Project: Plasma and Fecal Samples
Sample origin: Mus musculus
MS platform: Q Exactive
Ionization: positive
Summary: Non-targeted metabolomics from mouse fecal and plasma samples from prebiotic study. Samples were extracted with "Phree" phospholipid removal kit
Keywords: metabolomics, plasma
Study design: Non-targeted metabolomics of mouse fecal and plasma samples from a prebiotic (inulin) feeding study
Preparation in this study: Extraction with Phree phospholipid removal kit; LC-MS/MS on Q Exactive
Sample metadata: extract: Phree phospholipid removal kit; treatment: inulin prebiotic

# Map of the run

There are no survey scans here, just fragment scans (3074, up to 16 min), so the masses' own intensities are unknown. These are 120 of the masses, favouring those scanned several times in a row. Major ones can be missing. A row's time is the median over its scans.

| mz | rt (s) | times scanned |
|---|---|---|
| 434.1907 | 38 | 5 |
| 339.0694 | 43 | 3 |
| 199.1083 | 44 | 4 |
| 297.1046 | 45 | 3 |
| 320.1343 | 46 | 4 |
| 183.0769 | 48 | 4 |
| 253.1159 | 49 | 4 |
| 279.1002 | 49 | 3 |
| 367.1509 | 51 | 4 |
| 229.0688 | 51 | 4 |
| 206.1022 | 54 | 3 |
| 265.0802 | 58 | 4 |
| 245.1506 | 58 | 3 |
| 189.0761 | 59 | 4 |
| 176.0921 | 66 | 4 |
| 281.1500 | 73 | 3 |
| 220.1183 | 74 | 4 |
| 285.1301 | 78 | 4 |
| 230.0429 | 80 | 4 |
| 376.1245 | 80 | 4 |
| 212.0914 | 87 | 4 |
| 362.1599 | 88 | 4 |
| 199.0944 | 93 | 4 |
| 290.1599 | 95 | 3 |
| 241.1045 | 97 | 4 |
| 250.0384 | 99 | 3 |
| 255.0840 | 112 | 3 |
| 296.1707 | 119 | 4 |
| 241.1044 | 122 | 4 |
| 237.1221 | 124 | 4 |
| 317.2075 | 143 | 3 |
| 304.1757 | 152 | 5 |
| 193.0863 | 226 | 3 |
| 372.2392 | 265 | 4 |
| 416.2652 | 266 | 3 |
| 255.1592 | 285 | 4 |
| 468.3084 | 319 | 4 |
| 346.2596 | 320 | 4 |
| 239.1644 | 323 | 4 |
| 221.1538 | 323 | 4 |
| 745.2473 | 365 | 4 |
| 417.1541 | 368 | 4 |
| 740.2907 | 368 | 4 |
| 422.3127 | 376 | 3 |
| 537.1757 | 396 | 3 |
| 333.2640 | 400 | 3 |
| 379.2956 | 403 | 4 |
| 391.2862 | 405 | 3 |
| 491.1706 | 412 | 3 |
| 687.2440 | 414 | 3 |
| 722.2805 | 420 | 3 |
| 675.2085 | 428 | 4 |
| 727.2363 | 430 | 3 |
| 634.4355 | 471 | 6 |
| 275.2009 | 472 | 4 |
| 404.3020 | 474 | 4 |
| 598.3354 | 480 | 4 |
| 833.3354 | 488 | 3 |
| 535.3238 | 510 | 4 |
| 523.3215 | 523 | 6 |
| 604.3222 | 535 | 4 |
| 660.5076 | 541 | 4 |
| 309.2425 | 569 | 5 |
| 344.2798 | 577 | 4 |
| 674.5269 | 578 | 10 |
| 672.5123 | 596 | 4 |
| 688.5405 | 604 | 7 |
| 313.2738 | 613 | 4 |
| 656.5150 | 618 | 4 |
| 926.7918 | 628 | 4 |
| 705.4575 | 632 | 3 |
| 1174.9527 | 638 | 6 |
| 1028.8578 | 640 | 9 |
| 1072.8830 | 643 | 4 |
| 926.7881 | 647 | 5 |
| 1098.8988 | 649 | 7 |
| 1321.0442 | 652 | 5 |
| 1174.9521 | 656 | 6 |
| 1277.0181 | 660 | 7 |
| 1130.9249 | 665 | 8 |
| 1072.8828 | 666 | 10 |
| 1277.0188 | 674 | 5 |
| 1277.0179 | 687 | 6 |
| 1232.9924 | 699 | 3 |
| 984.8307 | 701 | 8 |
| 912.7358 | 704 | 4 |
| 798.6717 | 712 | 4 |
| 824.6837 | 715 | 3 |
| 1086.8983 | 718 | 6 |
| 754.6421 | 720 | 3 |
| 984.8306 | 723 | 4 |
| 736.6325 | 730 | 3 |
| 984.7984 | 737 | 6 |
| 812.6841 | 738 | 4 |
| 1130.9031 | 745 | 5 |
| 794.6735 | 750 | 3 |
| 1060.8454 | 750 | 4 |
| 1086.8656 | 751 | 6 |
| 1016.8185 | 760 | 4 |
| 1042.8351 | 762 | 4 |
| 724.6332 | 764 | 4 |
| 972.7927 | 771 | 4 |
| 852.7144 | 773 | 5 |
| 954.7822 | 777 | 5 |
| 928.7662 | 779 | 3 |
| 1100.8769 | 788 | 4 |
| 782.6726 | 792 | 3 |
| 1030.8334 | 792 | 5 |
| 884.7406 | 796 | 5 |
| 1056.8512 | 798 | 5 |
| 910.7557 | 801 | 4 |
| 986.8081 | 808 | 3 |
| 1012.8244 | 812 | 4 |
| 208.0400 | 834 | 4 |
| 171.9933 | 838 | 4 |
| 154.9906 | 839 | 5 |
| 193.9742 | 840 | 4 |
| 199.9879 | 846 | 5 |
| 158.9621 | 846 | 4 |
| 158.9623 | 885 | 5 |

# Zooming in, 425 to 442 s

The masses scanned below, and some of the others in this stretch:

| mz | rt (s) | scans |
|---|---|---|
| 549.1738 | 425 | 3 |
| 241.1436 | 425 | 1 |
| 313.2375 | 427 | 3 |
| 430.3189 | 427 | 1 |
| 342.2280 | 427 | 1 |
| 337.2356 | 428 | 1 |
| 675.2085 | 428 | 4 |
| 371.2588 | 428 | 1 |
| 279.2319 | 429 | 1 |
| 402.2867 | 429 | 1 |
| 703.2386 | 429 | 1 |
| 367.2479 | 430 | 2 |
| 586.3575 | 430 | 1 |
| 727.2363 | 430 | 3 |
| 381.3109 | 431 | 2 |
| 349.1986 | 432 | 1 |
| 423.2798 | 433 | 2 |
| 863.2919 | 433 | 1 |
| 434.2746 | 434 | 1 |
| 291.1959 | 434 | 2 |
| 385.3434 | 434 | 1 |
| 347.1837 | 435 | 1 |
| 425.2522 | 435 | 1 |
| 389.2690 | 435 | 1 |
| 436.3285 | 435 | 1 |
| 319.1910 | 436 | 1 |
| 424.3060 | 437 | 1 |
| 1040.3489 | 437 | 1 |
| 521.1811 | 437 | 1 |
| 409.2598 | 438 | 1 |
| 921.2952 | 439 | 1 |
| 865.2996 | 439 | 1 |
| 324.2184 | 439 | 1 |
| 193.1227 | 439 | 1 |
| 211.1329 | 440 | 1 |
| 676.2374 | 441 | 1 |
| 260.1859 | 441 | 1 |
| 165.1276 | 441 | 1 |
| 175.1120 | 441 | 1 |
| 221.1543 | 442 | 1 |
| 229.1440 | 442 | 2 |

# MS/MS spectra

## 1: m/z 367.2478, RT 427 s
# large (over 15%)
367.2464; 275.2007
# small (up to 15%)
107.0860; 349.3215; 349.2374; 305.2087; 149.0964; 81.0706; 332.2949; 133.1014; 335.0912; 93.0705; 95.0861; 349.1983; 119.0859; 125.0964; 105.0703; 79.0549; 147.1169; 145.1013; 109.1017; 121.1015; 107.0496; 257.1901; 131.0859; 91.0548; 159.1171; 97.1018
Precursor loses H2O to 349.2374. Low-mass fragments fit 159.1171 C12H15+, 149.0964 C10H13O+, 147.1169 C11H15+, 145.1013 C11H13+, 133.1014 C10H13+, 131.0859 C10H11+, 125.0964 C8H13O+, 121.1015 C9H13+, 119.0859 C9H11+, 109.1017 C8H13+, 107.0860 C8H11+, 107.0496 C7H7O+, 105.0703 C8H9+, 97.1018 C7H13+, 95.0861 C7H11+, 93.0705 C7H9+, 91.0548 C7H7+, 81.0706 C6H9+, 79.0549 C6H7+. No formula scored well. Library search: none.

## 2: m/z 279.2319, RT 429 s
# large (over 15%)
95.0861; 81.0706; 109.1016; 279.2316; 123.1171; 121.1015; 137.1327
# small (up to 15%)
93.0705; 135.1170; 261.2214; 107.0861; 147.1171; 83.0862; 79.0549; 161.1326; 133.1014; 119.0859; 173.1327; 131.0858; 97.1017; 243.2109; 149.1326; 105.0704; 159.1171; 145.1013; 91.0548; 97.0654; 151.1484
FA 18:3, C18H30O2, [M+H]+ (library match). Compound class: fatty acid.
Assigned peaks: 79.0549 = C6H7+; 81.0706 = C6H9+; 83.0862 = C6H11+; 91.0548 = C7H7+; 93.0705 = C7H9+; 95.0861 = C7H11+; 97.0654 = C6H9O+; 97.1017 = C7H13+; 105.0704 = C8H9+; 107.0861 = C8H11+; 109.1016 = C8H13+; 119.0859 = C9H11+; 121.1015 = C9H13+; 123.1171 = C9H15+; 131.0858 = C10H11+; 133.1014 = C10H13+; 135.1170 = C10H15+; 137.1327 = C10H17+; 145.1013 = C11H13+; 147.1171 = C11H15+; 149.1326 = C11H17+; 151.1484 = C11H19+; 161.1326 = C12H17+; 243.2109 = C18H27+; 261.2214 = C18H29O+; 279.2316 = precursor

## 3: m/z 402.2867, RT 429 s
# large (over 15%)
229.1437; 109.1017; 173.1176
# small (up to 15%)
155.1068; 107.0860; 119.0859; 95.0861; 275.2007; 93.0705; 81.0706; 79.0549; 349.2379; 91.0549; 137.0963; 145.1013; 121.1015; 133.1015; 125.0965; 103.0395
Low-mass fragments fit 173.1176 C9H17O3+, 145.1013 C11H13+, 137.0963 C9H13O+, 119.0859 C9H11+, 109.1017 C8H13+, 107.0860 C8H11+, 95.0861 C7H11+, 93.0705 C7H9+, 91.0549 C7H7+, 81.0706 C6H9+, 79.0549 C6H7+. Tentative formulas, best first: C21H40NO6+ 0.49. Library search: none.

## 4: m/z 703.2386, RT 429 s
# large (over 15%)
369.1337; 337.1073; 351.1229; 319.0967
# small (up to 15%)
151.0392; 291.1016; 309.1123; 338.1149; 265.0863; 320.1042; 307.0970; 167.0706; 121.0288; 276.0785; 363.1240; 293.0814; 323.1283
Tentative formulas, best first: C38H39O13+ 0.67. If right, neutral C38H38O13, [M+H]+. Assuming C38H39O13+: fragments: 369.1337 C21H21O6+, 363.1240 C22H19O5+, 351.1229 C21H19O5+, 337.1073 C20H17O5+, 323.1283 C20H19O4+, 319.0967 C20H15O4+, 309.1123 C19H17O4+, 307.0970 C19H15O4+, 293.0814 C18H13O4+, 291.1016 C19H15O3+, 265.0863 C17H13O3+, 167.0706 C9H11O3+, 151.0392 C8H7O3+, 121.0288 C7H5O2+. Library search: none.

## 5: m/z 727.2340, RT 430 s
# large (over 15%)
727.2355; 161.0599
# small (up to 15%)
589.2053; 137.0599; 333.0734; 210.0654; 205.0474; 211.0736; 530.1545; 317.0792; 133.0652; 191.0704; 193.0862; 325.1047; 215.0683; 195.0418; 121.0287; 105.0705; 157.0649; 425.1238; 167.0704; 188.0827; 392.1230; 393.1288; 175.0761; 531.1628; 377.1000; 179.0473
Likely formula C38H40O13 ([M+Na]+, ion C38H40NaO13+). (p = 0.98).
Assigned peaks: 105.0705 = C8H9+; 121.0287 = C7H5O2+; 133.0652 = C9H9O+; 137.0599 = C8H9O2+; 157.0649 = C11H9O+; 161.0599 = C10H9O2+; 167.0704 = C9H11O3+; 175.0761 = C11H11O2+; 179.0473 = C11H8NaO+; 191.0704 = C11H11O3+; 193.0862 = C11H13O3+; 195.0418 = C11H8NaO2+; 205.0474 = C9H10NaO4+; 210.0654 = C12H11NaO2+•; 211.0736 = C12H12NaO2+; 215.0683 = C11H12NaO3+; 317.0792 = C18H14NaO4+; 325.1047 = C17H18NaO5+; 333.0734 = C18H14NaO5+; 377.1000 = C20H18NaO6+; 393.1288 = C30H17O+; 530.1545 = C28H27NaO9+•; 531.1628 = C28H28NaO9+; 589.2053 = C31H34NaO10+; 727.2355 = precursor

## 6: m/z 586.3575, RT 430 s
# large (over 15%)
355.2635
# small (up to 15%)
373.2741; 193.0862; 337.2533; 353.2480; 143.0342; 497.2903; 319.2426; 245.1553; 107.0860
Best ion formula, uncertain: C30H52NO10+. This scan alone may not settle the call. Some main peaks are unassigned, so the spectrum may be mixed.

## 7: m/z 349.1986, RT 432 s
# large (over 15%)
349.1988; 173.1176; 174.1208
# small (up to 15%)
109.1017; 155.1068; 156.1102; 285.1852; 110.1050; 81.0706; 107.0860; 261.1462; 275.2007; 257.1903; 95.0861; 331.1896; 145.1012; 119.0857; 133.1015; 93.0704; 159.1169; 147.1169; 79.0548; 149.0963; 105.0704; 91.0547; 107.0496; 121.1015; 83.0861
Best ion formula, uncertain: C18H30NaO5+. Another ion of the same compound would help confirm this. (p = 0.71).
Assigned peaks: 79.0548 = C6H7+; 81.0706 = C6H9+; 83.0861 = C6H11+; 91.0547 = C7H7+; 93.0704 = C7H9+; 95.0861 = C7H11+; 105.0704 = C8H9+; 107.0496 = C7H7O+; 107.0860 = C8H11+; 109.1017 = C8H13+; 119.0857 = C9H11+; 121.1015 = C9H13+; 133.1015 = C10H13+; 145.1012 = C11H13+; 147.1169 = C11H15+; 149.0963 = C10H13O+; 155.1068 = C9H15O2+; 159.1169 = C12H15+; 173.1176 = C9H17O3+; 257.1903 = C18H25O+; 261.1462 = C14H22NaO3+; 275.2007 = C18H27O2+; 331.1896 = C18H28NaO4+; 349.1988 = precursor

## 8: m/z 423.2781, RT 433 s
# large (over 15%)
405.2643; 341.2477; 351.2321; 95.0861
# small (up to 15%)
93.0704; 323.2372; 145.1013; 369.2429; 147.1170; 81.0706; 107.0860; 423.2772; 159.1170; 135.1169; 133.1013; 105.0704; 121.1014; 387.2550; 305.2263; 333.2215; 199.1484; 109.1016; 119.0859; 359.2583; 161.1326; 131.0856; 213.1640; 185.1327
Low-mass fragments fit 161.1326 C12H17+, 159.1170 C12H15+, 147.1170 C11H15+, 145.1013 C11H13+, 135.1169 C10H15+, 133.1013 C10H13+, 121.1014 C9H13+, 119.0859 C9H11+, 109.1016 C8H13+, 107.0860 C8H11+, 105.0704 C8H9+, 95.0861 C7H11+, 93.0704 C7H9+, 81.0706 C6H9+. No formula scored well. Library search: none.

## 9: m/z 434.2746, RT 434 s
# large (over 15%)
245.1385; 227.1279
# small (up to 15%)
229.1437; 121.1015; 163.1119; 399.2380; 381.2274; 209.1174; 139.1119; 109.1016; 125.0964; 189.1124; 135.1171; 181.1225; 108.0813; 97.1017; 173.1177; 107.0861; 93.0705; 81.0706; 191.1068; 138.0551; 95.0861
Likely formula C21H36O8 ([M+NH4]+, ion C21H40NO8+). (p = 0.90).
Assigned peaks: 81.0706 = C6H9+; 93.0705 = C7H9+; 95.0861 = C7H11+; 97.1017 = C7H13+; 107.0861 = C8H11+; 109.1016 = C8H13+; 121.1015 = C9H13+; 125.0964 = C8H13O+; 135.1171 = C10H15+; 139.1119 = C9H15O+; 163.1119 = C11H15O+; 173.1177 = C9H17O3+; 181.1225 = C11H17O2+; 189.1124 = C9H17O4+; 191.1068 = C12H15O2+; 209.1174 = C12H17O3+; 227.1279 = C12H19O4+; 229.1437 = C12H21O4+; 245.1385 = C12H21O5+; 381.2274 = C21H33O6+; 399.2380 = C21H35O7+

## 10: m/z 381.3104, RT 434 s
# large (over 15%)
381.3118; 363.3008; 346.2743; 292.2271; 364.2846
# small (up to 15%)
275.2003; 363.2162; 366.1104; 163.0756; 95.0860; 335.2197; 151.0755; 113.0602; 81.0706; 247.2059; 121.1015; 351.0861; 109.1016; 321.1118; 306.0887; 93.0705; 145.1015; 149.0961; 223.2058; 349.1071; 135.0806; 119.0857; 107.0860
Ion formula C22H41N2O3+; adduct and structure open. (p = 0.98).
Assigned peaks: 81.0706 = C6H9+; 93.0705 = C7H9+; 95.0860 = C7H11+; 107.0860 = C8H11+; 109.1016 = C8H13+; 113.0602 = C6H9O2+; 119.0857 = C9H11+; 121.1015 = C9H13+; 135.0806 = C9H11O+; 145.1015 = C11H13+; 149.0961 = C10H13O+; 151.0755 = C9H11O2+; 163.0756 = C10H11O2+; 223.2058 = C15H27O+; 247.2059 = C17H27O+; 292.2271 = C18H30NO2+; 346.2743 = C22H36NO2+; 363.3008 = C22H39N2O2+; 364.2846 = C22H38NO3+; 381.3118 = precursor

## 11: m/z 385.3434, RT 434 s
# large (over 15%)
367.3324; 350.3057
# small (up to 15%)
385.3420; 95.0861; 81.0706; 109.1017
Likely formula C22H44N2O3 ([M+H]+, ion C22H45N2O3+). (p = 0.96).
Assigned peaks: 81.0706 = C6H9+; 95.0861 = C7H11+; 109.1017 = C8H13+; 350.3057 = C22H40NO2+; 367.3324 = C22H43N2O2+; 385.3420 = precursor

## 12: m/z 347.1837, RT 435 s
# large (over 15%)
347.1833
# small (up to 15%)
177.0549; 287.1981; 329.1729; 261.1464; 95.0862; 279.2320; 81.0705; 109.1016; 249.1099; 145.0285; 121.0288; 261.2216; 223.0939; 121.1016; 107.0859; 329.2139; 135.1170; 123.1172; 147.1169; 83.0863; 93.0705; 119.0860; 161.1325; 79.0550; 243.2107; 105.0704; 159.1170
Best ion formula, uncertain: C18H28NaO5+. (p = 0.55).
Assigned peaks: 79.0550 = C6H7+; 81.0705 = C6H9+; 83.0863 = C6H11+; 93.0705 = C7H9+; 95.0862 = C7H11+; 105.0704 = C8H9+; 107.0859 = C8H11+; 109.1016 = C8H13+; 119.0860 = C9H11+; 121.0288 = C7H5O2+; 121.1016 = C9H13+; 123.1172 = C9H15+; 135.1170 = C10H15+; 145.0285 = C9H5O2+; 147.1169 = C11H15+; 159.1170 = C12H15+; 161.1325 = C12H17+; 177.0549 = C10H9O3+; 223.0939 = C10H16NaO4+; 249.1099 = C12H18NaO4+; 261.1464 = C14H22NaO3+; 329.1729 = C18H26NaO4+; 347.1833 = precursor

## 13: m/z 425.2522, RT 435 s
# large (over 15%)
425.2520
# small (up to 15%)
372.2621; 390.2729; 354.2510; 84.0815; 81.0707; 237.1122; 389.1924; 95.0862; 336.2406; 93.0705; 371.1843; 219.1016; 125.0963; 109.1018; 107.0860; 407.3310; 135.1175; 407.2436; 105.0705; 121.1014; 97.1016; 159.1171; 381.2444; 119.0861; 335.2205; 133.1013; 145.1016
Precursor loses H2O to 407.2436. Low-mass fragments fit 159.1171 C12H15+, 145.1016 C11H13+, 135.1175 C10H15+, 133.1013 C10H13+, 125.0963 C8H13O+, 121.1014 C9H13+, 119.0861 C9H11+, 109.1018 C8H13+, 107.0860 C8H11+, 105.0705 C8H9+, 97.1016 C7H13+, 95.0862 C7H11+, 93.0705 C7H9+, 84.0815 C5H10N+, 81.0707 C6H9+. No formula scored well. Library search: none.

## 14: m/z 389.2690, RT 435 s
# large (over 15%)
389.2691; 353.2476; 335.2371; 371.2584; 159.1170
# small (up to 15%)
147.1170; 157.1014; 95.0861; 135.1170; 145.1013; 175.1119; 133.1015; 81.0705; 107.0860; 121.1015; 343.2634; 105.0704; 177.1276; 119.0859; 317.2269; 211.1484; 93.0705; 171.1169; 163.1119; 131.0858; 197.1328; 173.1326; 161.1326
Ion formula C24H37O4+; adduct and structure open. (p = 1.00). Class: Steroids and steroid derivatives.
Assigned peaks: 81.0705 = C6H9+; 93.0705 = C7H9+; 95.0861 = C7H11+; 105.0704 = C8H9+; 107.0860 = C8H11+; 119.0859 = C9H11+; 121.1015 = C9H13+; 131.0858 = C10H11+; 133.1015 = C10H13+; 135.1170 = C10H15+; 145.1013 = C11H13+; 147.1170 = C11H15+; 157.1014 = C12H13+; 159.1170 = C12H15+; 161.1326 = C12H17+; 163.1119 = C11H15O+; 171.1169 = C13H15+; 173.1326 = C13H17+; 175.1119 = C12H15O+; 177.1276 = C12H17O+; 197.1328 = C15H17+; 211.1484 = C16H19+; 317.2269 = C24H29+; 335.2371 = C24H31O+; 343.2634 = C23H35O2+; 353.2476 = C24H33O2+; 371.2584 = C24H35O3+; 389.2691 = precursor

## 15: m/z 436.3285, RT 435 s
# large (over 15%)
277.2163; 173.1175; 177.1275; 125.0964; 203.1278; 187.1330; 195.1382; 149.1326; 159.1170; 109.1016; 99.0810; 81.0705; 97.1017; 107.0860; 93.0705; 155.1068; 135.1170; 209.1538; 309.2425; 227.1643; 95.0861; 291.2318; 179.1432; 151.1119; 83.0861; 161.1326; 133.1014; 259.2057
Likely formula C22H42O7 ([M+NH4]+, ion C22H46NO7+). (p = 0.85).
Assigned peaks: 81.0705 = C6H9+; 83.0861 = C6H11+; 93.0705 = C7H9+; 95.0861 = C7H11+; 97.1017 = C7H13+; 99.0810 = C6H11O+; 107.0860 = C8H11+; 109.1016 = C8H13+; 125.0964 = C8H13O+; 133.1014 = C10H13+; 135.1170 = C10H15+; 149.1326 = C11H17+; 151.1119 = C10H15O+; 155.1068 = C9H15O2+; 159.1170 = C12H15+; 161.1326 = C12H17+; 173.1175 = C9H17O3+; 177.1275 = C12H17O+; 179.1432 = C12H19O+; 187.1330 = C10H19O3+; 195.1382 = C12H19O2+; 203.1278 = C10H19O4+; 209.1538 = C13H21O2+; 227.1643 = C13H23O3+; 291.2318 = C19H31O2+; 309.2425 = C19H33O3+

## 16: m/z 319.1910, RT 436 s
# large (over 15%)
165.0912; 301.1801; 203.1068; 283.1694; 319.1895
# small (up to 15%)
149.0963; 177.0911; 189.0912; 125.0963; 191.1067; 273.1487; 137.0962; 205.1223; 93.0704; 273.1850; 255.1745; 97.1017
Ion formula C19H27O4+; adduct and structure open. (p = 1.00).
Assigned peaks: 93.0704 = C7H9+; 97.1017 = C7H13+; 125.0963 = C8H13O+; 137.0962 = C9H13O+; 149.0963 = C10H13O+; 165.0912 = C10H13O2+; 177.0911 = C11H13O2+; 189.0912 = C12H13O2+; 191.1067 = C12H15O2+; 203.1068 = C13H15O2+; 205.1223 = C13H17O2+; 255.1745 = C18H23O+; 273.1487 = C17H21O3+; 273.1850 = C18H25O2+; 283.1694 = C19H23O2+; 301.1801 = C19H25O3+; 319.1895 = precursor

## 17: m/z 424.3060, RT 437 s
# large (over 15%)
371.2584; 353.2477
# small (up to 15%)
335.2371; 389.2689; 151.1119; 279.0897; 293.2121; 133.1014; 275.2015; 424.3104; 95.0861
Tentatively 3-Dehydrocholic acid, CC(CCC(=O)O)C1CCC2C3C(O)CC4CC(=O)CCC4(C)C3CC(O)C12C (C24H38O5, [M+NH4]+). (p = 0.54). Class: Steroids and steroid derivatives.
Assigned peaks: 95.0861 = C7H11+; 133.1014 = C10H13+; 151.1119 = C10H15O+; 275.2015 = C18H27O2+; 293.2121 = C18H29O3+; 335.2371 = C24H31O+; 353.2477 = C24H33O2+; 371.2584 = C24H35O3+; 389.2689 = C24H37O4+; 424.3104 = precursor
Candidates for C24H38O5 [M+NH4]+, with the chance of each: 3-Dehydrocholic acid, CC(CCC(=O)O)C1CCC2C3C(O)CC4CC(=O)CCC4(C)C3CC(O)C12C, p=54%; 6beta,12alpha-Dihydroxy-3-oxo-5beta-cholan-24-oic Acid, CC(CCC(=O)O)C1CCC2C3CC(O)C4CC(=O)CCC4(C)C3CC(O)C12C, p=8%; CC(CCC(=O)O)C1CCC2C3CCC4CC(O)CC(=O)C4(C)C3CC(O)C12C, p=5%; CC(CCC(=O)O)C1CCC2C3C(O)CC4CC(O)CCC4(C)C3C(=O)CC12C, p=4%; 3alpha,12beta-Dihydroxy-11-oxo-5beta-cholan-24-oic Acid, CC(CCC(=O)O)C1CCC2C3CCC4CC(O)CCC4(C)C3C(=O)C(O)C12C, p=3%; other, p=26%

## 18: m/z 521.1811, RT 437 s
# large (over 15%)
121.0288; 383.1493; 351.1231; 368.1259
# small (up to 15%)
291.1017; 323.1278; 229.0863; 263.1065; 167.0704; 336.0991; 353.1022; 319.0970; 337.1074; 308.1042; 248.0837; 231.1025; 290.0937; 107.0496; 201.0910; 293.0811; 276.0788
Likely formula C29H28O9 ([M+H]+, ion C29H29O9+). (p = 0.70).
Assigned peaks: 107.0496 = C7H7O+; 121.0288 = C7H5O2+; 167.0704 = C9H11O3+; 201.0910 = C13H13O2+; 229.0863 = C14H13O3+; 231.1025 = C14H15O3+; 263.1065 = C18H15O2+; 291.1017 = C19H15O3+; 293.0811 = C18H13O4+; 319.0970 = C20H15O4+; 323.1278 = C20H19O4+; 337.1074 = C20H17O5+; 351.1231 = C21H19O5+; 353.1022 = C20H17O6+; 368.1259 = C21H20O6+•; 383.1493 = C22H23O6+

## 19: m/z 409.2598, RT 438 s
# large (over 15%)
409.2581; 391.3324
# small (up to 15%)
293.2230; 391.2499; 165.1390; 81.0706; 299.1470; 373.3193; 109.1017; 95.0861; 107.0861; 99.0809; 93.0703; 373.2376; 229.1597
Best ion formula, uncertain: C23H37O6+. This spectrum alone may not be enough to confirm it.

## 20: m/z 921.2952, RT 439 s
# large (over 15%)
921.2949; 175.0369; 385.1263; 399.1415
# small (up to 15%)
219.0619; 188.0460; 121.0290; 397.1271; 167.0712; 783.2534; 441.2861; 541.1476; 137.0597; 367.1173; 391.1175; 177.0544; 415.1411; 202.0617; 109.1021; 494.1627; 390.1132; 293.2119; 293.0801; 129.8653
Low-mass fragments fit 167.0712 C9H11O3+, 109.1021 C8H13+. No formula scored well. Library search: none.

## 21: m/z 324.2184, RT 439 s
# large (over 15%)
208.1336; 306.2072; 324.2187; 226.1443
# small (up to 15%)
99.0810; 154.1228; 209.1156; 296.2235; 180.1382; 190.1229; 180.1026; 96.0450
Likely formula C18H29NO4 ([M+H]+, ion C18H30NO4+). (p = 0.89).
Assigned peaks: 96.0450 = C5H6NO+; 99.0810 = C6H11O+; 154.1228 = C9H16NO+; 180.1026 = C10H14NO2+; 180.1382 = C11H18NO+; 190.1229 = C12H16NO+; 208.1336 = C12H18NO2+; 226.1443 = C12H20NO3+; 296.2235 = C17H30NO3+; 306.2072 = C18H28NO3+; 324.2187 = precursor

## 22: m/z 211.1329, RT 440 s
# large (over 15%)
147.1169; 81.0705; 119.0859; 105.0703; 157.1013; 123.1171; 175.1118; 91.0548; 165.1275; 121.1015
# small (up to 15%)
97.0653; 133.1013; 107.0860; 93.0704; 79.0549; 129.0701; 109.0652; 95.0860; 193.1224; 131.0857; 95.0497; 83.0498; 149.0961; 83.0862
A weak lead: FA 12:2;O2, C12H20O4, [M+H-H2O]+. (p = 0.50).
Assigned peaks: 79.0549 = C6H7+; 81.0705 = C6H9+; 83.0498 = C5H7O+; 83.0862 = C6H11+; 91.0548 = C7H7+; 93.0704 = C7H9+; 95.0497 = C6H7O+; 95.0860 = C7H11+; 97.0653 = C6H9O+; 105.0703 = C8H9+; 107.0860 = C8H11+; 109.0652 = C7H9O+; 119.0859 = C9H11+; 121.1015 = C9H13+; 123.1171 = C9H15+; 129.0701 = C10H9+; 131.0857 = C10H11+; 133.1013 = C10H13+; 147.1169 = C11H15+; 149.0961 = C10H13O+; 157.1013 = C12H13+; 165.1275 = C11H17O+; 175.1118 = C12H15O+; 193.1224 = C12H17O2+

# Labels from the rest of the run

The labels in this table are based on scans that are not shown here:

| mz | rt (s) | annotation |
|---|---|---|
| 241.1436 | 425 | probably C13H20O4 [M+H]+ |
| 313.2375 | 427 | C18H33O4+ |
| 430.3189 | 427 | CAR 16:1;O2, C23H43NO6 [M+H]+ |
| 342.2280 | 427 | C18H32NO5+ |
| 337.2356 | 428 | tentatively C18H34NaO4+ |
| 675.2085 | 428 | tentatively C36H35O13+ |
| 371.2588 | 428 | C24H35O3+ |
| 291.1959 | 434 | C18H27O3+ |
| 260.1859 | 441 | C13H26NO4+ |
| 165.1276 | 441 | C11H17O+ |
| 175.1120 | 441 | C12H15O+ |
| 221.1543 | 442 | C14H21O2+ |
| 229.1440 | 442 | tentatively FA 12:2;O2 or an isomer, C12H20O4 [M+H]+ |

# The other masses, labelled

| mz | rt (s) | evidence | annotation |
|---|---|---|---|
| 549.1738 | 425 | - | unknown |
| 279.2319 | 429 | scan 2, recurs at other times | putatively FA 18:3, C18H30O2 [M+H]+ (perhaps background, or a peak's tail) |
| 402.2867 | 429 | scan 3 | unknown |
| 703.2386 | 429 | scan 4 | unknown |
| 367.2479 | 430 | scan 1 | unknown |
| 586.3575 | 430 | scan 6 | tentatively C30H52NO10+ (the spectrum may be mixed) |
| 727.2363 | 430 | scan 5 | probably C38H40O13 [M+Na]+ |
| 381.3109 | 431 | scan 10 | C22H41N2O3+ |
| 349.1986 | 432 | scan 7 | tentatively C18H30NaO5+ |
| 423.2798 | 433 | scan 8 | unknown |
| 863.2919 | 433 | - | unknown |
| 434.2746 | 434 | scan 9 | probably C21H36O8 [M+NH4]+ |
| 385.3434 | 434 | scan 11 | probably C22H44N2O3 [M+H]+ |
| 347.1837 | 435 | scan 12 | tentatively C18H28NaO5+ |
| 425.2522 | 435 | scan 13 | unknown |
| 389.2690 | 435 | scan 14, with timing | probably [M+H-H2O]+ of the molecule that gives 424.3060 (tentatively 3-Dehydrocholic acid) |
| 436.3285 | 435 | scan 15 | probably C22H42O7 [M+NH4]+ |
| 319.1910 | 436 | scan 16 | C19H27O4+ |
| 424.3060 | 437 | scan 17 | tentatively 3-Dehydrocholic acid, C24H38O5 [M+NH4]+ |
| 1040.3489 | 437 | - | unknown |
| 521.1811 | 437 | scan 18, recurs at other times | probably C29H28O9 [M+H]+ (perhaps background, or a peak's tail) |
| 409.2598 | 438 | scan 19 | tentatively C23H37O6+ |
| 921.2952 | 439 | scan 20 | unknown |
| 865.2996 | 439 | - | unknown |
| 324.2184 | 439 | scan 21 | probably C18H29NO4 [M+H]+ |
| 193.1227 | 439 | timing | probably [M+H-2H2O]+ of the molecule that gives 229.1440 (tentatively FA 12:2;O2 or an isomer) |
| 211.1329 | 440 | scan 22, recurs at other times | tentatively FA 12:2;O2, C12H20O4 [M+H-H2O]+ (perhaps background, or a peak's tail) |
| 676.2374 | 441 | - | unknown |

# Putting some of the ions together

- At 437 s, 2 masses probably come from one molecule, tentatively 3-Dehydrocholic acid (C24H38O5): 424.3060 [M+NH4]+ and 389.2690 [M+H-H2O]+.
- At 442 s, 2 masses probably come from one molecule, tentatively FA 12:2;O2 or an isomer (C12H20O4): 229.1440 [M+H]+ and 193.1227 [M+H-2H2O]+.